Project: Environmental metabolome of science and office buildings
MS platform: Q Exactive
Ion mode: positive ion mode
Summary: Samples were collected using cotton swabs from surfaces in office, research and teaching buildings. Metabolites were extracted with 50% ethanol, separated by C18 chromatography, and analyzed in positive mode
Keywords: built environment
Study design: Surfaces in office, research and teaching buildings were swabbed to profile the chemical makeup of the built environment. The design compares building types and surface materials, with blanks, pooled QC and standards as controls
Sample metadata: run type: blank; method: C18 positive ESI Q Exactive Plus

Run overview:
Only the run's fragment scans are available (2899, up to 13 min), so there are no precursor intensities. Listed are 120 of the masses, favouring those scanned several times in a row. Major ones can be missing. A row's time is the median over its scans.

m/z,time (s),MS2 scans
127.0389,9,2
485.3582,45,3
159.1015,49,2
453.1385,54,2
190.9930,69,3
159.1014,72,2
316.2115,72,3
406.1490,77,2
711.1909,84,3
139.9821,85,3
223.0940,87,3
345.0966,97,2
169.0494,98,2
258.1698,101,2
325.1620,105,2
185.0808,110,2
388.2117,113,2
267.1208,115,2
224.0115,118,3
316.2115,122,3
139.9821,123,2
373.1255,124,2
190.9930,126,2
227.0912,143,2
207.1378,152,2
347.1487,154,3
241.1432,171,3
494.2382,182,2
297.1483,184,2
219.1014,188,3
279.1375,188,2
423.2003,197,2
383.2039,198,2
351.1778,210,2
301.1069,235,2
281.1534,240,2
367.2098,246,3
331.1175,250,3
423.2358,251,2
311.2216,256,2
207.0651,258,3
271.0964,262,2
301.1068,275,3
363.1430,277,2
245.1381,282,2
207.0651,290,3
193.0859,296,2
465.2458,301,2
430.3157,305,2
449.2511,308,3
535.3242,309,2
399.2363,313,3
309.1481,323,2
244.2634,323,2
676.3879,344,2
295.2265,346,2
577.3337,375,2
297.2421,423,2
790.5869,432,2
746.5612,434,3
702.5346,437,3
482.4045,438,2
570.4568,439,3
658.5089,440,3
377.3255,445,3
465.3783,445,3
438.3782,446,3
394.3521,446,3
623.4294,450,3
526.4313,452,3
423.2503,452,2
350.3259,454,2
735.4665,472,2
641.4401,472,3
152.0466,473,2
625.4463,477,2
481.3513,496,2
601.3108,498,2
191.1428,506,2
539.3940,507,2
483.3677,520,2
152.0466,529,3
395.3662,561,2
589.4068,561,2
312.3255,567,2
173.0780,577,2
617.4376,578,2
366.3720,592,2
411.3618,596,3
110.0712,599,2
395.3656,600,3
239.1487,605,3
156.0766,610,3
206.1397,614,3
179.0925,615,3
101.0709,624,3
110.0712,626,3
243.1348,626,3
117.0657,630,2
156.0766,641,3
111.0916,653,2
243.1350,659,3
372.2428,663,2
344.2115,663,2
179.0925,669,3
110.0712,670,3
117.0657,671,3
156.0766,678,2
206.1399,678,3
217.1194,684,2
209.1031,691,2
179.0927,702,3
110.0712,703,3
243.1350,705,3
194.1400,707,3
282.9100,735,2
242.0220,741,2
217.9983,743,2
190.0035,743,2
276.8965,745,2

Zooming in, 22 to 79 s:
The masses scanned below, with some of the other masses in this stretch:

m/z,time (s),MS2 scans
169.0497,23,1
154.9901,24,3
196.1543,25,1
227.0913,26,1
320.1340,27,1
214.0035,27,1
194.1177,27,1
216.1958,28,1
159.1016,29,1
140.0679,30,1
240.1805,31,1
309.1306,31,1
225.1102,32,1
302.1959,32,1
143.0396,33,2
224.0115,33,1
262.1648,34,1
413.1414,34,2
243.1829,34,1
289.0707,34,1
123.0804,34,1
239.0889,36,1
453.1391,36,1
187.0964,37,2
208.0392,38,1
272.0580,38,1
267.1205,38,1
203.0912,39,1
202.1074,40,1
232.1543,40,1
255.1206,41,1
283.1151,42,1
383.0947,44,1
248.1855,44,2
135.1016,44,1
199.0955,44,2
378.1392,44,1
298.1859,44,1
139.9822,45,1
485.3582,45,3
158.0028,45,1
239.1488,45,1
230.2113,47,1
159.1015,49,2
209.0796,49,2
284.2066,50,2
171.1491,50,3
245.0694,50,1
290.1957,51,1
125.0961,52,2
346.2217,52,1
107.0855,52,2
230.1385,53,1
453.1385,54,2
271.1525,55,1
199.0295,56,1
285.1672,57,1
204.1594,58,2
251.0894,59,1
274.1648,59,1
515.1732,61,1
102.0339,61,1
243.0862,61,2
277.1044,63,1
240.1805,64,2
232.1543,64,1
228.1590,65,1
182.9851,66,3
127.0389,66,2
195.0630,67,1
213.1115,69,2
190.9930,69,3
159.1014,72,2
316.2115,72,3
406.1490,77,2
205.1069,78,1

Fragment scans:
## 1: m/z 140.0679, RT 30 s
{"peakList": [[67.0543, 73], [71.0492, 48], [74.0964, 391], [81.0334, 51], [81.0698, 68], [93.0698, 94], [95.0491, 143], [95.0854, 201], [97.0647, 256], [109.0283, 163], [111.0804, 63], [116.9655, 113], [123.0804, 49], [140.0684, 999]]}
Ion formula probably C5H11NNaO2+. The call may need more than this one scan. Some main peaks are unassigned, so the spectrum may be mixed.

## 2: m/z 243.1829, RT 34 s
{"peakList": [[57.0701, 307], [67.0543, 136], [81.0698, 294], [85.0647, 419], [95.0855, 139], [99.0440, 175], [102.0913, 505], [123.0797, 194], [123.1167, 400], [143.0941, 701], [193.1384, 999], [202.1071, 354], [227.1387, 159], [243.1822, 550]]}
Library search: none. No formula scored well. Small ions: 123.1167 C9H15+, 102.0913 C5H12NO+, 95.0855 C7H11+, 81.0698 C6H9+, 67.0543 C5H7+, 57.0701 C4H9+.

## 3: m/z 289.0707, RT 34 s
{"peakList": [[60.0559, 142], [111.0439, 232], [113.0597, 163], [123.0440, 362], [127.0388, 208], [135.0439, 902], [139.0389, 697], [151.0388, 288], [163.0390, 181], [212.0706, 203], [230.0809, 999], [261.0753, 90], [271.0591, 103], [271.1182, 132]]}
Likely formula C15H12O6 ([M+H]+, ion C15H13O6+).
Possible structures for C15H12O6 [M+H]+ (probability):
- 2-(2,6-dihydroxyphenyl)-5,7-dihydroxy-4H-chromen-3-one, O=C1Cc2c(O)cc(O)cc2OC1c1c(O)cccc1O (0.07)
- Oc1ccc2c(c1)OC1c3c(O)cc(O)cc3OC2C1O (0.06)
- O=C1C=CC(C2Oc3cc(O)cc(O)c3CC2O)=CC1=O (0.04)
- none of these (0.83)
Peak assignments:
- m/z 111.0439 C6H7O2+
- m/z 123.0440 C7H7O2+
- m/z 127.0388 C6H7O3+
- m/z 135.0439 C8H7O2+
- m/z 139.0389 C7H7O3+
- m/z 151.0388 C8H7O3+
- m/z 163.0390 C9H7O3+
- m/z 261.0753 C14H13O5+ loss of CO
- m/z 271.0591 C15H11O5+ loss of H2O

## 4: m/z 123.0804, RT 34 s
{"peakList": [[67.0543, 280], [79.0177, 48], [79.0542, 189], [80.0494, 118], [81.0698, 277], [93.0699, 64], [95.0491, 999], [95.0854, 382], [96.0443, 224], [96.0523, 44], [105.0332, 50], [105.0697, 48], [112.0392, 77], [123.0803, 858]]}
Likely formula C8H10O ([M+H]+, ion C8H11O+).
Peak assignments:
- m/z 67.0543 C5H7+ loss of C3H4O
- m/z 79.0177 C5H3O+ loss of C3H8
- m/z 79.0542 C6H7+ loss of C2H4O
- m/z 81.0698 C6H9+ loss of C2H2O
- m/z 93.0699 C7H9+ loss of CH2O
- m/z 95.0491 C6H7O+ loss of C2H4
- m/z 95.0854 C7H11+ loss of CO
- m/z 105.0697 C8H9+ loss of H2O
- m/z 123.0803 C8H11O+ precursor

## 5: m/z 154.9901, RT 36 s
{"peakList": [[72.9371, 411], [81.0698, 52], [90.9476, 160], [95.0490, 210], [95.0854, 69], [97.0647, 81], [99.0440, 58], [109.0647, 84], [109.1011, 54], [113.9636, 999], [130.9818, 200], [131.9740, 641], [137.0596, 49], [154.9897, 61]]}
Likely iron adduct ion: FeC4H7N2O+.

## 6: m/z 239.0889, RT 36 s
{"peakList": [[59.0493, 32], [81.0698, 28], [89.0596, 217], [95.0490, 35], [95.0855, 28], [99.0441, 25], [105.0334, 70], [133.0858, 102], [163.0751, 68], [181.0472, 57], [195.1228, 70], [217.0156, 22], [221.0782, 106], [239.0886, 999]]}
Likely formula C10H16O5 ([M+Na]+, ion C10H16NaO5+). A better scan would help confirm this.
Peak assignments:
- m/z 59.0493 C3H7O+
- m/z 81.0698 C6H9+
- m/z 89.0596 C4H9O2+
- m/z 95.0490 C6H7O+
- m/z 95.0855 C7H11+
- m/z 99.0441 C5H7O2+
- m/z 105.0334 C7H5O+
- m/z 133.0858 C6H13O3+
- m/z 163.0751 C10H11O2+
- m/z 181.0472 C7H10NaO4+ loss of C3H6O
- m/z 221.0782 C10H14NaO4+ loss of H2O
- m/z 239.0886 C10H16NaO5+ precursor

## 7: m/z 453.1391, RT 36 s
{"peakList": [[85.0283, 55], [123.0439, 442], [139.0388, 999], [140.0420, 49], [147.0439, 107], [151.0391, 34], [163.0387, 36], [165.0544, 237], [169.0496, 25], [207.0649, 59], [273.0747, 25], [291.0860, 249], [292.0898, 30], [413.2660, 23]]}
Tentatively Catechin 7-O-glucopyranoside, OCC1OC(Oc2cc(O)c3c(c2)OC(c2ccc(O)c(O)c2)C(O)C3)C(O)C(O)C1O or a related isomer (C21H24O11, [M+H]+). Class: Flavonoids.
Peak assignments:
- m/z 85.0283 C4H5O2+
- m/z 123.0439 C7H7O2+
- m/z 139.0388 C7H7O3+
- m/z 147.0439 C9H7O2+
- m/z 165.0544 C9H9O3+
- m/z 207.0649 C11H11O4+
- m/z 291.0860 C15H15O6+

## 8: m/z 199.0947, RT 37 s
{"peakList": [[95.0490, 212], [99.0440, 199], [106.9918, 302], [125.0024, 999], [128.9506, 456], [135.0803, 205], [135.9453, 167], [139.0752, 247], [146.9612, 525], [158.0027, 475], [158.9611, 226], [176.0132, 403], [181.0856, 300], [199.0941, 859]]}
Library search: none. No formula scored well. Small ions: 135.0803 C9H11O+, 99.0440 C5H7O2+, 95.0490 C6H7O+.

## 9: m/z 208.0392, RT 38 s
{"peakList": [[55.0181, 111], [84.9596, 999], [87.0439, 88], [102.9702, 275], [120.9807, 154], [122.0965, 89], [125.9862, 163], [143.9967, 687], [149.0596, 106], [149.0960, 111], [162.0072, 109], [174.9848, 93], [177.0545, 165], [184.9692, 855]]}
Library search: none. No formula scored well. Small ions: 87.0439 C4H7O2+, 55.0181 C3H3O+.

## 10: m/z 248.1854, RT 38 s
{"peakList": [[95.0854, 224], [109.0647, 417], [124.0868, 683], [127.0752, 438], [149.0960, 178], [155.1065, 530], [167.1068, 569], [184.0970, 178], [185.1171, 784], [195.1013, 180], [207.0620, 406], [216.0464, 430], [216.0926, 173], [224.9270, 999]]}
Ion formula probably C12H26NO4+.
Peak assignments:
- m/z 95.0854 C7H11+
- m/z 109.0647 C7H9O+
- m/z 127.0752 C7H11O2+
- m/z 149.0960 C10H13O+
- m/z 155.1065 C9H15O2+
- m/z 167.1068 C10H15O2+
- m/z 185.1171 C10H17O3+

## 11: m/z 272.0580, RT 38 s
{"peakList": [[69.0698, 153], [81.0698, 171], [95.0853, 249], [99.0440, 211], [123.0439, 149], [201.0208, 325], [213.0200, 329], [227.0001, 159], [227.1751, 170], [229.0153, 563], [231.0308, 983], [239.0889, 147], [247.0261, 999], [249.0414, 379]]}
Likely iron adduct ion: FeC10H18NO4+.

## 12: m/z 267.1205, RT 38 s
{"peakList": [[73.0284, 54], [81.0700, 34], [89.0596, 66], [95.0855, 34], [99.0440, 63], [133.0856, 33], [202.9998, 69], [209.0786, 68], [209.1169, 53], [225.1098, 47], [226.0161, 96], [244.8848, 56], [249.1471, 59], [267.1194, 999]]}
Ion formula probably C12H20NaO5+. A better scan would help confirm this.
Peak assignments:
- m/z 73.0284 C3H5O2+
- m/z 81.0700 C6H9+
- m/z 89.0596 C4H9O2+
- m/z 95.0855 C7H11+
- m/z 99.0440 C5H7O2+
- m/z 133.0856 C6H13O3+
- m/z 209.0786 C9H14NaO4+ loss of C3H6O
- m/z 209.1169 C12H17O3+
- m/z 225.1098 C10H18NaO4+ loss of C2H2O
- m/z 267.1194 C12H20NaO5+ precursor

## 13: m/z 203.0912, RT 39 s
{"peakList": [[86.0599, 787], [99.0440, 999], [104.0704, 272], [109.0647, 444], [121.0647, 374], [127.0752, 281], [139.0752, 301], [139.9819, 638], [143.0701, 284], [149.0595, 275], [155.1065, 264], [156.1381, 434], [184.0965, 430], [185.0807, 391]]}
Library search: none. No formula scored well. Neutral losses: H2O to 185.0807, 3 H2O to 149.0595, C2H4O2 to 143.0701, CH2O2 + H2O to 139.0752. Small ions: 155.1065 C9H15O2+, 143.0701 C7H11O3+, 127.0752 C7H11O2+, 109.0647 C7H9O+, 99.0440 C5H7O2+, 86.0599 C4H8NO+.

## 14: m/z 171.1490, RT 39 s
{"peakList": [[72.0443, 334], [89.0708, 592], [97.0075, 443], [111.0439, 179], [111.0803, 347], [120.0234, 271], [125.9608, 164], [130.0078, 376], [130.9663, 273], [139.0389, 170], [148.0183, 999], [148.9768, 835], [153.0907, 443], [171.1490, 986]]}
Composition C9H19N2O+; not identified further. A better scan would help confirm this. Some main peaks are unassigned, so the spectrum may be mixed.

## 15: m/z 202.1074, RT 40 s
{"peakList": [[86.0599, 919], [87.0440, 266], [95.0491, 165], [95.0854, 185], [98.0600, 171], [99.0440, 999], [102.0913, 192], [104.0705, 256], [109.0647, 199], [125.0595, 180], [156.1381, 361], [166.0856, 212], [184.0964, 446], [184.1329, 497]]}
[M+H]+ of C9H15NO4, probably 4-(4-oxopentanoylamino)butanoic acid, CC(=O)CCC(=O)NCCCC(=O)O.
Possible structures for C9H15NO4 [M+H]+ (probability):
- 4-(4-oxopentanoylamino)butanoic acid, CC(=O)CCC(=O)NCCCC(=O)O (0.72)
- none of these (0.28)
Peak assignments:
- m/z 86.0599 C4H8NO+
- m/z 87.0440 C4H7O2+ from *CCCC(=O)O
- m/z 95.0491 C6H7O+
- m/z 95.0854 C7H11+
- m/z 98.0600 C5H8NO+
- m/z 99.0440 C5H7O2+ from *C(=O)CCC(C)=O
- m/z 102.0913 C5H12NO+
- m/z 104.0705 C4H10NO2+ from *NCCCC(=O)O
- m/z 109.0647 C7H9O+ loss of C2H7NO3
- m/z 125.0595 C7H9O2+ loss of C2H7NO2
- m/z 166.0856 C9H12NO2+ loss of 2 H2O
- m/z 184.0964 C9H14NO3+ loss of H2O

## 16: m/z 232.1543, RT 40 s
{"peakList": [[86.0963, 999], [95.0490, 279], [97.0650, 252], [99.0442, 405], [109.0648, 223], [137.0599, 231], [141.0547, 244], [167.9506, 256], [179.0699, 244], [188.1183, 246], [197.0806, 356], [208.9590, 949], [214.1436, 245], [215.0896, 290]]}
Composition C11H22NO4+; not identified further. A better scan would help confirm this.
Peak assignments:
- m/z 86.0963 C5H12N+
- m/z 95.0490 C6H7O+
- m/z 97.0650 C6H9O+
- m/z 99.0442 C5H7O2+
- m/z 109.0648 C7H9O+
- m/z 137.0599 C8H9O2+
- m/z 214.1436 C11H20NO3+ loss of H2O

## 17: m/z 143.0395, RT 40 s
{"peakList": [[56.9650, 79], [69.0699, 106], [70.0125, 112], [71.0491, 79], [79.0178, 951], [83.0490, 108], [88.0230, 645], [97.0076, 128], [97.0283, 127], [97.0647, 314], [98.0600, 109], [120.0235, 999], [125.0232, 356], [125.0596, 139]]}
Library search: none. No formula scored well. Small ions: 98.0600 C5H8NO+, 97.0647 C6H9O+, 83.0490 C5H7O+, 71.0491 C4H7O+, 69.0699 C5H9+.

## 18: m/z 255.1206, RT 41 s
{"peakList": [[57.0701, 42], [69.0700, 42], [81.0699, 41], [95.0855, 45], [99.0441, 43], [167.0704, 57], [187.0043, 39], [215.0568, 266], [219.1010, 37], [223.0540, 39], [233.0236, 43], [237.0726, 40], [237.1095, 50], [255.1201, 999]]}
Ion formula probably C11H20NaO5+. A better scan would help confirm this.
Peak assignments:
- m/z 57.0701 C4H9+
- m/z 69.0700 C5H9+
- m/z 81.0699 C6H9+
- m/z 95.0855 C7H11+
- m/z 99.0441 C5H7O2+
- m/z 167.0704 C9H11O3+
- m/z 237.1095 C11H18NaO4+ loss of H2O
- m/z 255.1201 C11H20NaO5+ precursor

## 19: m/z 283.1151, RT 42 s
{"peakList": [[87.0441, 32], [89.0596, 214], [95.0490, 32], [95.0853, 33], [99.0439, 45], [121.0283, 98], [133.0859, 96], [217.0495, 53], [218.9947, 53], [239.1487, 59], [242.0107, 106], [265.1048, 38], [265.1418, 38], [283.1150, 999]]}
Ion formula probably C12H20NaO6+.
Possible structures for C12H20O6 [M+Na]+ (probability):
- CC1(C)OC2C(O)C3OC(C)(C)OC3C(O)C2O1 (0.10)
- CC1(C)OCC(C2OC3OC(C)(C)OC3C2O)O1 (0.05)
- CC1(C)OC2C(O)C(O)C3OC(C)(C)OC3C2O1 (0.05)
- none of these (0.80)
Peak assignments:
- m/z 87.0441 C4H7O2+
- m/z 89.0596 C4H9O2+
- m/z 95.0490 C6H7O+
- m/z 95.0853 C7H11+
- m/z 99.0439 C5H7O2+
- m/z 121.0283 C7H5O2+
- m/z 133.0859 C6H13O3+
- m/z 265.1048 C12H18NaO5+ loss of H2O
- m/z 283.1150 C12H20NaO6+ precursor

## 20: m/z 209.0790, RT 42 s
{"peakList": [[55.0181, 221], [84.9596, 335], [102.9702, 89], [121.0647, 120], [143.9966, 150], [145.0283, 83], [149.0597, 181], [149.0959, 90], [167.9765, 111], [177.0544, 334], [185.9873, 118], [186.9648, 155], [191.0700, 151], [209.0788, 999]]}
Ion formula probably C9H14NaO4+. A better scan would help confirm this.

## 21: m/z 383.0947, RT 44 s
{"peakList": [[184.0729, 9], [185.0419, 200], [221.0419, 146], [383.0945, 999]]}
Likely formula C15H20O10 ([M+Na]+, ion C15H20NaO10+).
Possible structures for C15H20O10 [M+Na]+ (probability):
- Glucosyringic acid, COc1cc(C(=O)O)cc(OC)c1OC1OC(CO)C(O)C(O)C1O (0.08)
- Benzoic acid + 1O, 2MeO, O-Hex, COc1cc(C(=O)OC2OC(CO)C(O)C(O)C2O)cc(OC)c1O (0.07)
- COc1cc(C(=O)O)c(OC)cc1OC1OC(CO)C(O)C(O)C1O (in silico) (0.07)
- COc1cc(C(=O)OC2OC(CO)C(O)C(O)C2O)cc(O)c1OC (0.07)
- none of these (0.71)
Peak assignments:
- m/z 185.0419 C6H10NaO5+
- m/z 221.0419 C9H10NaO5+
- m/z 383.0945 C15H20NaO10+ precursor

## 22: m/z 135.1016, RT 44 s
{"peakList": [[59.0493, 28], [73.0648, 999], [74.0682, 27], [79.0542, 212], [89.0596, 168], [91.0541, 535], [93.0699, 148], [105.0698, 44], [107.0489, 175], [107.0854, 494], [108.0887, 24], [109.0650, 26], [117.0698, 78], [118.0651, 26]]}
Likely formula C6H14O3 ([M+H]+, ion C6H15O3+).

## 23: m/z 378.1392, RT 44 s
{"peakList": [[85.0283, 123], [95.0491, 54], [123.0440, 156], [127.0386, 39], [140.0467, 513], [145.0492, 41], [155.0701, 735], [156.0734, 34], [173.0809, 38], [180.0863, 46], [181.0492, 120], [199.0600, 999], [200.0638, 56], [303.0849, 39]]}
Appears at about the same time as scan 21, and together they fit one molecule, C15H20O10, as [M+Na]+ there and [M+NH4]+ here. Glucosyringic acid, COc1cc(C(=O)O)cc(OC)c1OC1OC(CO)C(O)C(O)C1O or a close isomer (C15H20O10, [M+NH4]+). Class: Tannins.
Possible structures for C15H20O10 [M+NH4]+ (probability):
- Glucosyringic acid, COc1cc(C(=O)O)cc(OC)c1OC1OC(CO)C(O)C(O)C1O (0.40)
- Benzoic acid + 1O, 2MeO, O-Hex, COc1cc(C(=O)OC2OC(CO)C(O)C(O)C2O)cc(OC)c1O (0.12)
- none of these (0.48)
Peak assignments:
- m/z 85.0283 C4H5O2+
- m/z 95.0491 C6H7O+
- m/z 123.0440 C7H7O2+
- m/z 140.0467 C7H8O3+•
- m/z 145.0492 C6H9O4+
- m/z 155.0701 C8H11O3+
- m/z 180.0863 C6H14NO5+
- m/z 181.0492 C9H9O4+
- m/z 199.0600 C9H11O5+

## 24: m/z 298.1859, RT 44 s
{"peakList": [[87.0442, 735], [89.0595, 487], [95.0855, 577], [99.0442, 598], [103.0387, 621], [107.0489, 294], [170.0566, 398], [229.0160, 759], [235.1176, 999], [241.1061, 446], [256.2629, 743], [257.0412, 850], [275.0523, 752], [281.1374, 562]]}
Likely formula C12H24O7 ([M+NH4]+, ion C12H28NO7+). A better scan would help confirm this.
Possible structures for C12H24O7 [M+NH4]+ (probability):
- CCOC(=O)COCCOCCOCCOCCO (0.43)
- none of these (0.57)
Peak assignments:
- m/z 87.0442 C4H7O2+
- m/z 89.0595 C4H9O2+
- m/z 95.0855 C7H11+
- m/z 99.0442 C5H7O2+
- m/z 103.0387 C4H7O3+
- m/z 107.0489 C7H7O+
- m/z 235.1176 C10H19O6+

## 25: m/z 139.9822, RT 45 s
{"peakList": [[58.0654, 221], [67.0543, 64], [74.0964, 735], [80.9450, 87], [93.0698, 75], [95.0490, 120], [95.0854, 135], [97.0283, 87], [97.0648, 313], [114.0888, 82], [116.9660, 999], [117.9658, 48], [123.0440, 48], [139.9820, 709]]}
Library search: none. No formula scored well.

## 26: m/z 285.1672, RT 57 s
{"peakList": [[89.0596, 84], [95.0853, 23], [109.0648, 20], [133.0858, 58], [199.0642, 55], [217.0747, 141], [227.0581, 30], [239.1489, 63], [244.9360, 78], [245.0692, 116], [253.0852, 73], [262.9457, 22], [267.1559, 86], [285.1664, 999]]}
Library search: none. No formula scored well. Neutral losses: H2O to 267.1559. Small ions: 133.0858 C6H13O3+, 95.0853 C7H11+, 89.0596 C4H9O2+. Commonly read as 133.0858 (polyethylene glycol unit), 89.0596 (polyethylene glycol unit), though other structures fit.

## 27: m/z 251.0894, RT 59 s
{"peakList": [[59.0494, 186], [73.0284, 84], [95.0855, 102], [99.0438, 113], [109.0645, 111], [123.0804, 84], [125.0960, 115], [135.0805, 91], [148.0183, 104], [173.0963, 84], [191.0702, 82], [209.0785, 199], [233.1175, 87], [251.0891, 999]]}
Ion formula probably C16H12NO2+. What was isolated is the M+1 isotope of that ion.

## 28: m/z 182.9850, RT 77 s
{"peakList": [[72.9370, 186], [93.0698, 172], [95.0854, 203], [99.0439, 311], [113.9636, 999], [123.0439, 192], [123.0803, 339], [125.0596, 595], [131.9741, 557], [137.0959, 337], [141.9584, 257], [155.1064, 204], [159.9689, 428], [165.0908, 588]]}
Likely iron adduct ion: FeC5H7N2O2+.

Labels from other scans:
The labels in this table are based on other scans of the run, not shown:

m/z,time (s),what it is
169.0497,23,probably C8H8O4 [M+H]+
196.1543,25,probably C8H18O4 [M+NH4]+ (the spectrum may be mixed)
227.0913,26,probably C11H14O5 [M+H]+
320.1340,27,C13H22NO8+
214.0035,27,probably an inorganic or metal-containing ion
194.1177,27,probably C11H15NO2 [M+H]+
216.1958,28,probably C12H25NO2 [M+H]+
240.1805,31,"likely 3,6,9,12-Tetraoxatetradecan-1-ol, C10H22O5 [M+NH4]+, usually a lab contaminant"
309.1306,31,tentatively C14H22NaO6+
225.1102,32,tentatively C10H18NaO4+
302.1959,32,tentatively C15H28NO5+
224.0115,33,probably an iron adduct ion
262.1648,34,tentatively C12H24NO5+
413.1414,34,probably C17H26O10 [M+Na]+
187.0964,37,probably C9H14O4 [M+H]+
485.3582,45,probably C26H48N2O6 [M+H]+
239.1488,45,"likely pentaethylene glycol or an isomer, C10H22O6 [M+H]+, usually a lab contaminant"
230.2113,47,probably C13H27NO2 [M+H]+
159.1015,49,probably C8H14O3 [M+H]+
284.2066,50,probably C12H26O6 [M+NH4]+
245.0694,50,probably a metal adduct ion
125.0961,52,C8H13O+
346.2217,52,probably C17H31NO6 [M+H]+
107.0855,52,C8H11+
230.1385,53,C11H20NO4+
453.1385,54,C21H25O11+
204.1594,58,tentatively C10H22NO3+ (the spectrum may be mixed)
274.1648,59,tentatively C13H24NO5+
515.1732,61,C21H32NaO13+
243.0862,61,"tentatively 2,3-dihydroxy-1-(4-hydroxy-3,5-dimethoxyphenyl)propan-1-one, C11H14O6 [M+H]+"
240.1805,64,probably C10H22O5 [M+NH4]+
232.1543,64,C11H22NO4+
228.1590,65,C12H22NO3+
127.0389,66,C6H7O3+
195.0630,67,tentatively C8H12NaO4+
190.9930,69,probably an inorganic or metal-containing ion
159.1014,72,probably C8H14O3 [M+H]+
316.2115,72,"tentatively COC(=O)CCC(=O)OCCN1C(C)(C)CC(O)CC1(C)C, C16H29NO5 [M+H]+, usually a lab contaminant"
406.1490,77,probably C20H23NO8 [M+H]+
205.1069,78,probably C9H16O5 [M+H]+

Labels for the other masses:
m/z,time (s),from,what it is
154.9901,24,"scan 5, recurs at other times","probably an iron adduct ion (perhaps background, or a peak's tail)"
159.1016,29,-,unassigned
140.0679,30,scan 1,tentatively C5H11NNaO2+ (the spectrum may be mixed)
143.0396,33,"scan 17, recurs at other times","unassigned (perhaps background, or a peak's tail)"
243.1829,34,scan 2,unassigned
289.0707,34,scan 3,probably C15H12O6 [M+H]+
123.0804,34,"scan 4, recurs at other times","probably C8H10O [M+H]+ (perhaps background, or a peak's tail)"
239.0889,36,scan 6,probably C10H16O5 [M+Na]+
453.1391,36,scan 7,"tentatively Catechin 7-O-glucopyranoside or an isomer, C21H24O11 [M+H]+"
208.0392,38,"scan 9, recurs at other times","unassigned (perhaps background, or a peak's tail)"
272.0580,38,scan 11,probably an iron adduct ion
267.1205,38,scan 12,tentatively C12H20NaO5+
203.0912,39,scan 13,unassigned
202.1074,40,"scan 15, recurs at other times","likely 4-(4-oxopentanoylamino)butanoic acid, C9H15NO4 [M+H]+ (perhaps background, or a peak's tail)"
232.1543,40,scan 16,probably C11H22NO4+
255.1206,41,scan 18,tentatively C11H20NaO5+
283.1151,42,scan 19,tentatively C12H20NaO6+
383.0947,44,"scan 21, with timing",probably [M+Na]+ of the molecule that gives 378.1392 (Glucosyringic acid or an isomer)
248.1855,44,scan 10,tentatively C12H26NO4+
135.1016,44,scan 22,probably C6H14O3 [M+H]+
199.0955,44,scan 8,unassigned
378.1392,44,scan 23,"Glucosyringic acid or an isomer, C15H20O10 [M+NH4]+"
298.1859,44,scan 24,probably C12H24O7 [M+NH4]+
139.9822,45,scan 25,unassigned
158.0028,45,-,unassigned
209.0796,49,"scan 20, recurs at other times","tentatively C9H14NaO4+ (perhaps background, or a peak's tail)"
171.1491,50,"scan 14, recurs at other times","probably C9H19N2O+ (the spectrum may be mixed) (perhaps background, or a peak's tail)"
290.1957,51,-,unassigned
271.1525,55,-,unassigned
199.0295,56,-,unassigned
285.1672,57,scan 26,unassigned
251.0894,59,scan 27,perhaps an isotope peak of C16H12NO2+
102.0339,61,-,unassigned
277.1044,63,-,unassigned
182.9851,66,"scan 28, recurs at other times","probably an iron adduct ion (perhaps background, or a peak's tail)"
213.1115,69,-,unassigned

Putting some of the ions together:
- At 44 s, 2 masses probably come from one molecule, Glucosyringic acid or an isomer (C15H20O10): 378.1392 [M+NH4]+ and 383.0947 [M+Na]+.